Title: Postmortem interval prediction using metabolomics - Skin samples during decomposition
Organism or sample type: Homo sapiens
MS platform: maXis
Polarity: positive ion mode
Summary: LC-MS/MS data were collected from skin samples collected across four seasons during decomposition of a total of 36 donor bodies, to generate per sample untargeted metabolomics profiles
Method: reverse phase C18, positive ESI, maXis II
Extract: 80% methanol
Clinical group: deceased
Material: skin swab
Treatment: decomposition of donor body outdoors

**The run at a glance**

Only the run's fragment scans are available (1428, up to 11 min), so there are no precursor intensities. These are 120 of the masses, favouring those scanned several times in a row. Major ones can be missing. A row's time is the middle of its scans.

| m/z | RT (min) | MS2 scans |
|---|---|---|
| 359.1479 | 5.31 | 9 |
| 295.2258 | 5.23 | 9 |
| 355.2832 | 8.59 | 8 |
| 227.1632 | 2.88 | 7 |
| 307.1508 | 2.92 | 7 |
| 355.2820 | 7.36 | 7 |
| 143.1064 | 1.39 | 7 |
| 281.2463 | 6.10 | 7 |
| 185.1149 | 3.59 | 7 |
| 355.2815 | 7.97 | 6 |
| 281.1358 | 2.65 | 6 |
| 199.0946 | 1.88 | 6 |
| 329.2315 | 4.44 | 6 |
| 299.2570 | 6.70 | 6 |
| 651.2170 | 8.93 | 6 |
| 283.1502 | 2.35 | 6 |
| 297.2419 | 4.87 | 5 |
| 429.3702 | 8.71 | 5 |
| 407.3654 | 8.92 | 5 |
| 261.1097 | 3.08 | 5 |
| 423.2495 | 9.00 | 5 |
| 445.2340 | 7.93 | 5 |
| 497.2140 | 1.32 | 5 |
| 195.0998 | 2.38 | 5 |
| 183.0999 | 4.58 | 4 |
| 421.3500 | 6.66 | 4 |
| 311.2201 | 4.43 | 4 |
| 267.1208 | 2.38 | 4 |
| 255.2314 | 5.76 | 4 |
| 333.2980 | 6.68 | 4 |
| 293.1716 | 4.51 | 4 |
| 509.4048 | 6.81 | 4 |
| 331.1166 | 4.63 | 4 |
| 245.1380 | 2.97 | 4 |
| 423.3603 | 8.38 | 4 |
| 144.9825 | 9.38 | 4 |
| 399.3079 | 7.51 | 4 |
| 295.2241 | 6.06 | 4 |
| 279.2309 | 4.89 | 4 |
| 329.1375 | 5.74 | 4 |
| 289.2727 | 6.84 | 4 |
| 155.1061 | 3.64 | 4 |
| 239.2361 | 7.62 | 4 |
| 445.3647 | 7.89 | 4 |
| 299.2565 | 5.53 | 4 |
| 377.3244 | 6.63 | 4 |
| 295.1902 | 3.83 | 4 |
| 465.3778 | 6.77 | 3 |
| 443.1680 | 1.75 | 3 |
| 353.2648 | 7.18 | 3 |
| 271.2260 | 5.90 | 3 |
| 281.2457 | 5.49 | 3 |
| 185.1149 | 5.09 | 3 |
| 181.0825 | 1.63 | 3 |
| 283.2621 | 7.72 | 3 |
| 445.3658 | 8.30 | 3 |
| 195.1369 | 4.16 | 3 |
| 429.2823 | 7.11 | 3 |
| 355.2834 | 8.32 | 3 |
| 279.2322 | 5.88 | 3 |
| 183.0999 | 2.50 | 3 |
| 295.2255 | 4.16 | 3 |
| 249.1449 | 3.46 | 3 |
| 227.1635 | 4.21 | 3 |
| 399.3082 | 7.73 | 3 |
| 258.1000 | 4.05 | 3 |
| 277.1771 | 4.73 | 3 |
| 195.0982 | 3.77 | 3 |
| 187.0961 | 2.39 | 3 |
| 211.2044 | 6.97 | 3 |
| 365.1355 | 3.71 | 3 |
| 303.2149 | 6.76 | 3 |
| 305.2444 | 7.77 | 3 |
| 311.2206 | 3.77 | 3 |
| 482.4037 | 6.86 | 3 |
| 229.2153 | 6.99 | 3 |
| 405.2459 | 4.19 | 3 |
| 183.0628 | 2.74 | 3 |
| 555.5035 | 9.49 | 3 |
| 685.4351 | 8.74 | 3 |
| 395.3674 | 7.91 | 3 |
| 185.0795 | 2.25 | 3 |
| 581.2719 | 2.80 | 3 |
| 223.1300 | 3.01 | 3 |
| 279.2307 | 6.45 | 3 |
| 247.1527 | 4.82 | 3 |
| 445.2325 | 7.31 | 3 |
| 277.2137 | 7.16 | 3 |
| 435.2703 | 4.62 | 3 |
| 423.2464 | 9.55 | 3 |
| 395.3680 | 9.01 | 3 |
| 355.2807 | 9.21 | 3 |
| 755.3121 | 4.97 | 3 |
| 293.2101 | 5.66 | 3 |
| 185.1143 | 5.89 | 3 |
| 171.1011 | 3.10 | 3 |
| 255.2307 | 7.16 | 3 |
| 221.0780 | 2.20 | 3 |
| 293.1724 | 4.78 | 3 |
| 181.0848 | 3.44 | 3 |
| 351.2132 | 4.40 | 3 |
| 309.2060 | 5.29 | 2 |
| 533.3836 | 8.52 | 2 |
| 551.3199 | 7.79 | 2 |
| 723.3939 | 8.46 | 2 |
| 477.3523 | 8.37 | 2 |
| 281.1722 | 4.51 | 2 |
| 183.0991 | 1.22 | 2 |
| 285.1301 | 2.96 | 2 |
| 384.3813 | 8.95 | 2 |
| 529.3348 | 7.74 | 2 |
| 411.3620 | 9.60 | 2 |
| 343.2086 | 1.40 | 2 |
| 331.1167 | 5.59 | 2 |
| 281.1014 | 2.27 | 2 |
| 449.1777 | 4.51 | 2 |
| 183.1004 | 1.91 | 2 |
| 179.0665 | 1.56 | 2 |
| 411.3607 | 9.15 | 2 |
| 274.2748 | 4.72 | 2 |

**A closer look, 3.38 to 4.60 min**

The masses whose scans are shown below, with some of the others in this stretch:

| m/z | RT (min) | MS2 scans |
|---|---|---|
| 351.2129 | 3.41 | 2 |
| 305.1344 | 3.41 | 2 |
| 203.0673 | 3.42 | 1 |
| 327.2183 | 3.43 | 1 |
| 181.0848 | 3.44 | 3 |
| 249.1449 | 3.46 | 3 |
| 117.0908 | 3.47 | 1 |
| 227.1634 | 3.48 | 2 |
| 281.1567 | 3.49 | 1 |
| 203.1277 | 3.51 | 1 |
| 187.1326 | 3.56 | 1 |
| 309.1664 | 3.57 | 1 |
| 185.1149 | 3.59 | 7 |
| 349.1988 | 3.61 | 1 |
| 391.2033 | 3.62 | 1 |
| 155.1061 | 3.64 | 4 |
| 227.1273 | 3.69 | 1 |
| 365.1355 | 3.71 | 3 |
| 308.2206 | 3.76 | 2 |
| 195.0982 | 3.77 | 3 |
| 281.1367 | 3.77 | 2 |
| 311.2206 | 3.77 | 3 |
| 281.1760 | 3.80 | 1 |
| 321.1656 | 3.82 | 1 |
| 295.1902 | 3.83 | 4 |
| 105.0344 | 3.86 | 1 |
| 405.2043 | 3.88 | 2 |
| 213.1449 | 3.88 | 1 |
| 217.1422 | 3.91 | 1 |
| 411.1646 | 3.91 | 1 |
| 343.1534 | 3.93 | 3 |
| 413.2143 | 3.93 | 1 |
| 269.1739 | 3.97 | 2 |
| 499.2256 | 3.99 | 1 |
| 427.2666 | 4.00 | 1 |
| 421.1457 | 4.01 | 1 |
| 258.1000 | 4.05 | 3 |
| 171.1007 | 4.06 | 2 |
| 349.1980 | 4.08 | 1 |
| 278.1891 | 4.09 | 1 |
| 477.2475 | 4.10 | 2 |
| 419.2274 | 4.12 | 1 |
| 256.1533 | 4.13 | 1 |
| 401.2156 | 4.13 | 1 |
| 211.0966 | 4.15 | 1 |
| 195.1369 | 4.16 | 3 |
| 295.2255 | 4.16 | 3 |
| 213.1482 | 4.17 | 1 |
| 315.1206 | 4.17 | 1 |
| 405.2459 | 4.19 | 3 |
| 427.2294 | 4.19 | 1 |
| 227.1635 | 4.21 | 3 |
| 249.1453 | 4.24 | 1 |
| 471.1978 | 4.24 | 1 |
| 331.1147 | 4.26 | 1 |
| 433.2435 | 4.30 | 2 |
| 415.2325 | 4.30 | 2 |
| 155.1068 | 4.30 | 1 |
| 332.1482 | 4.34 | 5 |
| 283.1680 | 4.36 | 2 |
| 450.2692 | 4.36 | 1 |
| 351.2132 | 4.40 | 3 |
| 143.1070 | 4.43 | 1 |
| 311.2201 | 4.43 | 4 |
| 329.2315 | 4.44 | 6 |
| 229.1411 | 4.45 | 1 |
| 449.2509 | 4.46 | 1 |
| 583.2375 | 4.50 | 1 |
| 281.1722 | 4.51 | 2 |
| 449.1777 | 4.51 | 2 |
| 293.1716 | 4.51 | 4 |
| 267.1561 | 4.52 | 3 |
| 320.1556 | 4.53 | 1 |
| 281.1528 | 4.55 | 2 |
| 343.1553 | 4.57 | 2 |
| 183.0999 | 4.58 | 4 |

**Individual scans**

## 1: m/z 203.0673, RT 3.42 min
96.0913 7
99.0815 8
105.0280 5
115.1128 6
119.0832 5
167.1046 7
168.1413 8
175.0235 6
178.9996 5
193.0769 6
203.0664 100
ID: The ion is C10H12NaO3+. This ion alone may not settle the call.

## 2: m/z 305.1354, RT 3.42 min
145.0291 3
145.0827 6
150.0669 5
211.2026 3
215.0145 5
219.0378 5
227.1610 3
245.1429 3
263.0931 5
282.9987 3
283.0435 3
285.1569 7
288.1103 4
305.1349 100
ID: Best ion formula, uncertain: C15H22NaO5+. This ion alone may not settle the call.

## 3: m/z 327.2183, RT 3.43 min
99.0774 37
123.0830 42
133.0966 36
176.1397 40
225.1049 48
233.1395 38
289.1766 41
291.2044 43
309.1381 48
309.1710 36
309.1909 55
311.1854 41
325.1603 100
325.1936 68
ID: Best ion formula, uncertain: C18H31O5+. The call may need more than this one scan. Much of the strong signal is not assigned to this ion.

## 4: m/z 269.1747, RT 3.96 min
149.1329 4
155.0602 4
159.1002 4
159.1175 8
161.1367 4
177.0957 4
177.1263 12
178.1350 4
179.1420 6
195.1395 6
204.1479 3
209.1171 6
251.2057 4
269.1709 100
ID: By mass alone: 149.1329 C11H17+. Candidate ion formulas, none certain: C15H25O4+ 0.44. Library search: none.

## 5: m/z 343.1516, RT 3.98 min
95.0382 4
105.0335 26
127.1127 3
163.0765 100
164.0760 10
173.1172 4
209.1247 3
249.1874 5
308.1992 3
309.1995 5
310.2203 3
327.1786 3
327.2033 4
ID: Tentatively Di(propylene glycol) dibenzoate, CC(COCC(C)OC(=O)c1ccccc1)OC(=O)c1ccccc1 (C20H22O5, [M+H]+). A better scan would help confirm this.
Candidates for C20H22O5 [M+H]+, with the chance of each: Di(propylene glycol) dibenzoate, CC(COCC(C)OC(=O)c1ccccc1)OC(=O)c1ccccc1 (0.59); 2-(2-benzoyloxypropoxy)propyl benzoate, CC(COC(=O)c1ccccc1)OCC(C)OC(=O)c1ccccc1 (0.04); 3-(2-benzoyloxypropoxy)propyl benzoate, CC(COCCCOC(=O)c1ccccc1)OC(=O)c1ccccc1 (0.03); not listed (0.34)
Assigned peaks: 105.0335 = C7H5O+; 163.0765 = C10H11O2+ (loss of C10H12O3)

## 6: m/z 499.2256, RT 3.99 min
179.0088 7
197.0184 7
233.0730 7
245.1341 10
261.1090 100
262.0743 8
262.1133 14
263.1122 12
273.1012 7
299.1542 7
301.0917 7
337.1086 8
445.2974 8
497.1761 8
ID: Best ion formula, uncertain: C26H36NaO8+. This ion alone may not settle the call.
Assigned peaks: 261.1090 = C13H18NaO4+; 337.1086 = C18H18NaO5+ (loss of C8H18O3)

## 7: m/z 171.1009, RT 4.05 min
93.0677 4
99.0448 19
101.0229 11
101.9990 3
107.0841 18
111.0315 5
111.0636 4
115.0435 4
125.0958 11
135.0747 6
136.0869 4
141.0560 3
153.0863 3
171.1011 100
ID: Likely formula C9H14O3 ([M+H]+, ion C9H15O3+).
Candidates for C9H14O3 [M+H]+, with the chance of each: 5-methyl-3-(2-oxobutyl)-dihydrofuran-2-one, CCC(=O)CC1CC(C)OC1=O (0.05); CC1CC2OC(=O)CC2C1CO (0.04); 2-oxo-3-propyloxane-4-carbaldehyde, CCCC1C(=O)OCCC1C=O (0.03); not listed (0.88)
Assigned peaks: 99.0448 = C5H7O2+ (loss of C4H8O); 101.0229 = C4H5O3+ (loss of C5H10); 107.0841 = C8H11+ (loss of CH2O2 + H2O); 125.0958 = C8H13O+ (loss of CH2O2); 141.0560 = C7H9O3+ (loss of C2H6); 171.1011 = C9H15O3+ precursor

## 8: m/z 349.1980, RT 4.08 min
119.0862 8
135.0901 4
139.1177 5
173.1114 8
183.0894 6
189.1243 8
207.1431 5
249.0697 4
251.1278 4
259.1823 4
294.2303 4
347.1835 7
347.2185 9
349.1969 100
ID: By mass alone: 119.0862 C9H11+. Formula: undetermined. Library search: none.

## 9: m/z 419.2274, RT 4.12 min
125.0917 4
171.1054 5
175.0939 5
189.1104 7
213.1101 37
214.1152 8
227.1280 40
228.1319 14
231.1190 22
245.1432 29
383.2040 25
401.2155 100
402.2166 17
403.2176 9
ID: Best ion formula, uncertain: C20H35O9+.
Assigned peaks: 189.1104 = C9H17O4+; 213.1101 = C11H17O4+; 227.1280 = C12H19O4+ (loss of C8H16O5); 383.2040 = C20H31O7+ (loss of 2 H2O); 401.2155 = C20H33O8+ (loss of H2O)

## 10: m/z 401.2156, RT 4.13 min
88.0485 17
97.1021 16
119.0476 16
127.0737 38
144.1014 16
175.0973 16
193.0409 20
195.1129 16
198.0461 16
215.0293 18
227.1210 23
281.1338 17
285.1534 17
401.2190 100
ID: Best ion formula, uncertain: C20H33O8+. This ion alone may not settle the call. Much of the strong signal is not assigned to this ion.

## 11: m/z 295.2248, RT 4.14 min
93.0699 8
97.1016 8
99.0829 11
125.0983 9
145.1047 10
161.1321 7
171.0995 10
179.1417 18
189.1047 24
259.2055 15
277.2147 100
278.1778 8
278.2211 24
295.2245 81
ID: Likely formula C18H30O3 ([M+H]+, ion C18H31O3+).
Assigned peaks: 93.0699 = C7H9+; 97.1016 = C7H13+ (loss of C11H18O3); 161.1321 = C12H17+ (loss of C6H14O3); 179.1417 = C12H19O+ (loss of C6H12O2); 259.2055 = C18H27O+ (loss of 2 H2O); 277.2147 = C18H29O2+ (loss of H2O); 295.2245 = C18H31O3+ precursor

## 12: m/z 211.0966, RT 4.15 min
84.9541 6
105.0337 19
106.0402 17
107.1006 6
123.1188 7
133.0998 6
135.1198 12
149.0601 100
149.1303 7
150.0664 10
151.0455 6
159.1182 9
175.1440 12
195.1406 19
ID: Best ion formula, uncertain: C11H15O4+.
Candidates for C11H14O4 [M+H]+, with the chance of each: 2-(2-Hydroxyethoxy)ethyl benzoate, O=C(OCCOCCO)c1ccccc1 (0.20); not listed (0.80)
Assigned peaks: 105.0337 = C7H5O+ (loss of C4H10O3); 133.0998 = C10H13+ (loss of CH2O4); 149.0601 = C9H9O2+ (loss of C2H6O2)

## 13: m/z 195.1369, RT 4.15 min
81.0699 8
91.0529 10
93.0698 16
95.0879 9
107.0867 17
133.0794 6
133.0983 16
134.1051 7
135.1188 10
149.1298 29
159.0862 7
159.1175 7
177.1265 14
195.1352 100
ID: Precursor loses H2O to 177.1265, 2 H2O to 159.1175. Formula: undetermined. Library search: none.

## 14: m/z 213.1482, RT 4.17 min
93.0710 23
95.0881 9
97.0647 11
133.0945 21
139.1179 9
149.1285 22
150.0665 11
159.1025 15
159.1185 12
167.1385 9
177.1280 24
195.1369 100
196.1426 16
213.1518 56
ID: Precursor loses H2O to 195.1369, 2 H2O to 177.1280, 3 H2O to 159.1185. Candidate ion formulas, none certain: C12H21O3+ 0.92. If C12H21O3+: assigned ions: 195.1369 C12H19O2+, 177.1280 C12H17O+, 159.1185 C12H15+, 159.1025 C8H15O3+, 97.0647 C6H9O+, 93.0710 C7H9+. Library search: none.

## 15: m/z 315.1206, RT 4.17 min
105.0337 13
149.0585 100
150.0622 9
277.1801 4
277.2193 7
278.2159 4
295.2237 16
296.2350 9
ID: Tentatively Diethylene glycol dibenzoate, O=C(OCCOCCOC(=O)c1ccccc1)c1ccccc1 (C18H18O5, [M+H]+). A better scan would help confirm this.
Candidates for C18H18O5 [M+H]+, with the chance of each: Diethylene glycol dibenzoate, O=C(OCCOCCOC(=O)c1ccccc1)c1ccccc1 (0.50); not listed (0.50)
Assigned peaks: 105.0337 = C7H5O+; 149.0585 = C9H9O2+ (loss of C9H10O3)

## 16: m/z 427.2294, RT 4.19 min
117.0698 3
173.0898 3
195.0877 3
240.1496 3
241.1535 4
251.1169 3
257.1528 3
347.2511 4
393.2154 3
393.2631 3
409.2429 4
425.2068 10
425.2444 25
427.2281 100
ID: The ion is C20H36NaO8+. This ion alone may not settle the call.

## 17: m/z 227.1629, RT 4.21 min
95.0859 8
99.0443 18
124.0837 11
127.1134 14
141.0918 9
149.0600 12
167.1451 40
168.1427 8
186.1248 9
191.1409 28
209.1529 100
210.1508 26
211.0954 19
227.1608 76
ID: Precursor loses H2O to 209.1529, 2 H2O to 191.1409. By mass alone: 95.0859 C7H11+. Formula: undetermined. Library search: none.

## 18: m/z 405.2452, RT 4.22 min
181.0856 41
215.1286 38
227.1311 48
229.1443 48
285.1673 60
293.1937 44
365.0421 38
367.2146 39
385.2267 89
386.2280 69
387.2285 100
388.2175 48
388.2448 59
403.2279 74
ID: The ion is C20H37O8+. A better scan would help confirm this.

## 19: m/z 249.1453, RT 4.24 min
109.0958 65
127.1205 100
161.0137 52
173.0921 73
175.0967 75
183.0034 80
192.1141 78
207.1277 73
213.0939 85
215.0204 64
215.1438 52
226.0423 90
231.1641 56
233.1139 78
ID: Best ion formula, uncertain: C15H21O3+. A better scan would help confirm this.

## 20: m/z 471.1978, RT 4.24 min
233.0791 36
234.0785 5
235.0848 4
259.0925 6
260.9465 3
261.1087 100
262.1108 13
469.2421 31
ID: Likely formula C24H32O8 ([M+Na]+, ion C24H32NaO8+).
Assigned peaks: 259.0925 = C13H16NaO4+; 261.1087 = C13H18NaO4+

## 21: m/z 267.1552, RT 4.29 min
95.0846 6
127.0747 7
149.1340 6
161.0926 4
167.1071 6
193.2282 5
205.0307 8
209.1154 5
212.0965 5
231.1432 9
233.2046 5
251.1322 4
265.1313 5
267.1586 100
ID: Best ion formula, uncertain: C15H23O4+. A better scan would help confirm this.

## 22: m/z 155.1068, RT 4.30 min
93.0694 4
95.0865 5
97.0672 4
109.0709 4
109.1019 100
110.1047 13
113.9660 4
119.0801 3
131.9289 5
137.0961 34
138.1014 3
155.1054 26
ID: Likely formula C9H14O2 ([M+H]+, ion C9H15O2+). A better scan would help confirm this.
Candidates for C9H14O2 [M+H]+, with the chance of each: 4-methyl-2-propan-2-yl-2,3-dihydropyran-6-one, CC1=CC(=O)OC(C(C)C)C1 (0.34); 2-nonen-4-olide, CCCCCC1C=CC(=O)O1 (0.14); 2-butan-2-yl-2,3-dihydropyran-6-one, CCC(C)C1CC=CC(=O)O1 (0.03); 2-butyl-3-methyl-2H-furan-5-one, CCCCC1OC(=O)C=C1C (0.03); 2-(3-methylcyclohexen-1-yl)acetic acid, CC1C=C(CC(=O)O)CCC1 (0.03); not listed (0.43)
Assigned peaks: 93.0694 = C7H9+ (loss of C2H6O2); 95.0865 = C7H11+ (loss of C2H4O2); 109.1019 = C8H13+ (loss of CH2O2); 137.0961 = C9H13O+ (loss of H2O); 155.1054 = C9H15O2+ precursor

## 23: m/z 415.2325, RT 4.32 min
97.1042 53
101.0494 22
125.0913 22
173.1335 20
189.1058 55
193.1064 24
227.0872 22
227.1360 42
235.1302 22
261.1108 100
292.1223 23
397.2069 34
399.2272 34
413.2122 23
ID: Formula: undetermined. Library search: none.

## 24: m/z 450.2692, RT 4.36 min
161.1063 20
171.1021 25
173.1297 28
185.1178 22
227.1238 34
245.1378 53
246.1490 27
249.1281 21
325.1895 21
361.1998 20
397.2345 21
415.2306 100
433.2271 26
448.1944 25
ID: Best ion formula, uncertain: C21H40NO9+. A better scan would help confirm this.
Assigned peaks: 171.1021 = C9H15O3+; 185.1178 = C10H17O3+; 245.1378 = C12H21O5+; 246.1490 = C15H20NO2+; 325.1895 = C14H29O8+ (loss of C7H11NO); 361.1998 = C21H29O5+; 415.2306 = C21H35O8+ (loss of H2O + NH3)

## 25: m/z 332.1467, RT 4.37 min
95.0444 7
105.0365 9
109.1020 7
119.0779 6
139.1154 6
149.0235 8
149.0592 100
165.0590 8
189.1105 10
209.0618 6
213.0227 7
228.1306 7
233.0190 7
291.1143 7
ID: The ion is C18H22NO5+. A better scan would help confirm this.
Assigned peaks: 109.1020 = C8H13+; 149.0235 = C8H5O3+ (loss of C10H17NO2); 149.0592 = C9H9O2+ (loss of C9H13NO3); 189.1105 = C9H17O4+ (loss of C9H5NO)

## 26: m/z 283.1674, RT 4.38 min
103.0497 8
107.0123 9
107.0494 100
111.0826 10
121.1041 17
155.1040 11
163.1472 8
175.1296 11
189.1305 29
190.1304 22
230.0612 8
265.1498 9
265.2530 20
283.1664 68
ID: The ion is C19H23O2+. A better scan would help confirm this.

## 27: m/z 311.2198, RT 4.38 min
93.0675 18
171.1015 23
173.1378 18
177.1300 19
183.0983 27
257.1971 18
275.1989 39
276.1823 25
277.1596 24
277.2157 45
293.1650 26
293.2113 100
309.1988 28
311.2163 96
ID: Precursor loses H2O to 293.2113, H2O + NH3 to 276.1823, 2 H2O to 275.1989. Formula: undetermined. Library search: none.

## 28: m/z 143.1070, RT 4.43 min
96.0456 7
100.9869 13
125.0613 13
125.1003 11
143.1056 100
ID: Best ion formula, uncertain: C8H15O2+.

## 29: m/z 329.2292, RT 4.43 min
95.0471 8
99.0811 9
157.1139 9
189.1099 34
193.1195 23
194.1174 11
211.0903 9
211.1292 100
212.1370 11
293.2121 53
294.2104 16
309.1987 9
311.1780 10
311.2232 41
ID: Best ion formula, uncertain: C18H33O5+. A better scan would help confirm this. Much of the strong signal is not assigned to this ion.

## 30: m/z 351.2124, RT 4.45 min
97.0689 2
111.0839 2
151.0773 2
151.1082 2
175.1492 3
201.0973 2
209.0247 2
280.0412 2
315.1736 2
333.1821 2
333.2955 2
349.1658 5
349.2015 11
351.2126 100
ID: Best ion formula, uncertain: C20H31O5+. A better scan would help confirm this.

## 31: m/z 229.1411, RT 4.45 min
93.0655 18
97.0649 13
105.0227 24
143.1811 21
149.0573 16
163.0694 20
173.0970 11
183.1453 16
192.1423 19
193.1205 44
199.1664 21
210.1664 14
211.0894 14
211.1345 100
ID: The ion is C12H21O4+. A better scan would help confirm this.

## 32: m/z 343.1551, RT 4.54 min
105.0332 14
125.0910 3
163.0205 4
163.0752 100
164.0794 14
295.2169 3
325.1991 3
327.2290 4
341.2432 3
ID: Tentatively Di(propylene glycol) dibenzoate, CC(COCC(C)OC(=O)c1ccccc1)OC(=O)c1ccccc1 (C20H22O5, [M+H]+). A better scan would help confirm this.
Candidates for C20H22O5 [M+H]+, with the chance of each: Di(propylene glycol) dibenzoate, CC(COCC(C)OC(=O)c1ccccc1)OC(=O)c1ccccc1 (0.59); 2-(2-benzoyloxypropoxy)propyl benzoate, CC(COC(=O)c1ccccc1)OCC(C)OC(=O)c1ccccc1 (0.07); 3-(3-benzoyloxypropoxy)propyl benzoate, O=C(OCCCOCCCOC(=O)c1ccccc1)c1ccccc1 (0.06); not listed (0.28)
Assigned peaks: 105.0332 = C7H5O+; 163.0752 = C10H11O2+ (loss of C10H12O3)

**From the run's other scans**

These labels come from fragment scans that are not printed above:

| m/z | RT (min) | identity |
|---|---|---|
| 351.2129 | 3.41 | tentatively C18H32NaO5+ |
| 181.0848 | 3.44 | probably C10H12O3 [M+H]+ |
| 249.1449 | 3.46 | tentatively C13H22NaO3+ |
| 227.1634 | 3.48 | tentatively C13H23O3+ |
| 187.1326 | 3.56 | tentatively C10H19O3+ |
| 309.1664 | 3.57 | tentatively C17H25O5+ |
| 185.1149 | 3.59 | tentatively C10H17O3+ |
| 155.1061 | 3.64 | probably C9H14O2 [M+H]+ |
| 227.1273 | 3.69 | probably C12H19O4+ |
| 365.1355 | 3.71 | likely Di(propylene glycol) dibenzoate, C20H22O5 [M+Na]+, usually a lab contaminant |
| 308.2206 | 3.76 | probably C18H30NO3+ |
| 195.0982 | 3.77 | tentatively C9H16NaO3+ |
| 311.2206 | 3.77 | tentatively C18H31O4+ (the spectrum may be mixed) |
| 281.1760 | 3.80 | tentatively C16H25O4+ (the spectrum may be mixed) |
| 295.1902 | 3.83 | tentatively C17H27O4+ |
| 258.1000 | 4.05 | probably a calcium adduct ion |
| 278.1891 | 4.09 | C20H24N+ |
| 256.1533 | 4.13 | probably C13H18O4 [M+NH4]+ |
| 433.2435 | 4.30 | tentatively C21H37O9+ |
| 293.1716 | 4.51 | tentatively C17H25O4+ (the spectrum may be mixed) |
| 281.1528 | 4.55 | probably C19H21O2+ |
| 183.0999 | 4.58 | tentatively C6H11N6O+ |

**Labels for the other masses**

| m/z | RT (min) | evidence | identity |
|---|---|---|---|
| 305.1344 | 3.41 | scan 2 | tentatively C15H22NaO5+ |
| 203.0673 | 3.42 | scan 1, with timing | probably [M+Na]+ of the molecule that gives 181.0848 (C10H12O3) |
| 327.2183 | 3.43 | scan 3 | tentatively C18H31O5+ (the spectrum may be mixed) |
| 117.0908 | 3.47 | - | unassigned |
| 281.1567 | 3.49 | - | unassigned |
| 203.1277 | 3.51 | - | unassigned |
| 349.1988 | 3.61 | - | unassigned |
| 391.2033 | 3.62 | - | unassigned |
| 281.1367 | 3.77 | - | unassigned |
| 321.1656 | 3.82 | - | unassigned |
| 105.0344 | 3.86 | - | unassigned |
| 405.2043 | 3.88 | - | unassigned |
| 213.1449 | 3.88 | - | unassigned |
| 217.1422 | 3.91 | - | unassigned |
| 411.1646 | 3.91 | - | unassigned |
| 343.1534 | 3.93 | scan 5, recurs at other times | tentatively Di(propylene glycol) dibenzoate, C20H22O5 [M+H]+, usually a lab contaminant (perhaps background, or a peak's tail) |
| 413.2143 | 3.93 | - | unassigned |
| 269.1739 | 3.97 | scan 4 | unassigned |
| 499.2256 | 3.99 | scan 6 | tentatively C26H36NaO8+ |
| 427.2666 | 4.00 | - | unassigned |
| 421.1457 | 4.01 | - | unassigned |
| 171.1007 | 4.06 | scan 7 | probably C9H14O3 [M+H]+ |
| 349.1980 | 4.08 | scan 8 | unassigned |
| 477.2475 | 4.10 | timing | probably [2M+H]+ of the molecule that gives 256.1533 (C13H18O4) |
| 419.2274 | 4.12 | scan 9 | tentatively C20H35O9+ |
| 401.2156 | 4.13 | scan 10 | tentatively C20H33O8+ (the spectrum may be mixed) |
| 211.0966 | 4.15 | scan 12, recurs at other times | tentatively C11H15O4+ (perhaps background, or a peak's tail) |
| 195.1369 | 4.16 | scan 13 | unassigned |
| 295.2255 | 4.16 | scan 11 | probably C18H30O3 [M+H]+ |
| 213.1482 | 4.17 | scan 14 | unassigned |
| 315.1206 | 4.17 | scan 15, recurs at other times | tentatively Diethylene glycol dibenzoate, C18H18O5 [M+H]+, usually a lab contaminant (perhaps background, or a peak's tail) |
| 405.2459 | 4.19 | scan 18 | probably C20H37O8+ |
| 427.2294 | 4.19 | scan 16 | probably C20H36NaO8+ |
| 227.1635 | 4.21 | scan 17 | unassigned |
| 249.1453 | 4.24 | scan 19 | tentatively C15H21O3+ |
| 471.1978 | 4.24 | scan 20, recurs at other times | probably C24H32O8 [M+Na]+ (perhaps background, or a peak's tail) |
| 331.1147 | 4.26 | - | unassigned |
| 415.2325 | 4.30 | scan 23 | unassigned |
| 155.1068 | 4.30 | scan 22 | probably C9H14O2 [M+H]+ |
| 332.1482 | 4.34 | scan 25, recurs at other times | probably C18H22NO5+ (perhaps background, or a peak's tail) |
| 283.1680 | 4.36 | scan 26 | probably C19H23O2+ |
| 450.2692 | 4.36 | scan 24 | tentatively C21H40NO9+ |
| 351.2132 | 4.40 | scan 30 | tentatively C20H31O5+ |
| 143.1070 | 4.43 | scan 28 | tentatively C8H15O2+ |
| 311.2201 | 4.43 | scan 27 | unassigned |
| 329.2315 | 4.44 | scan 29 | tentatively C18H33O5+ (the spectrum may be mixed) |
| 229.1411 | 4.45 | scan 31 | probably C12H21O4+ |
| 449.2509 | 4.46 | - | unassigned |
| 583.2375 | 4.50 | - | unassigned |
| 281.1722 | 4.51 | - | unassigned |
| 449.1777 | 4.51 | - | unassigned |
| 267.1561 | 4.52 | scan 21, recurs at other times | tentatively C15H23O4+ (perhaps background, or a peak's tail) |
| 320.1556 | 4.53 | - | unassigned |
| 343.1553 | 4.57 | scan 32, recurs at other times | tentatively Di(propylene glycol) dibenzoate, C20H22O5 [M+H]+, usually a lab contaminant (perhaps background, or a peak's tail) |

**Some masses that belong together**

- At 3.44 min, 2 masses probably come from one molecule, C10H12O3: 181.0848 [M+H]+ and 203.0673 [M+Na]+.
- At 4.13 min, 2 masses probably come from one molecule, C13H18O4: 256.1533 [M+NH4]+ and 477.2475 [2M+H]+.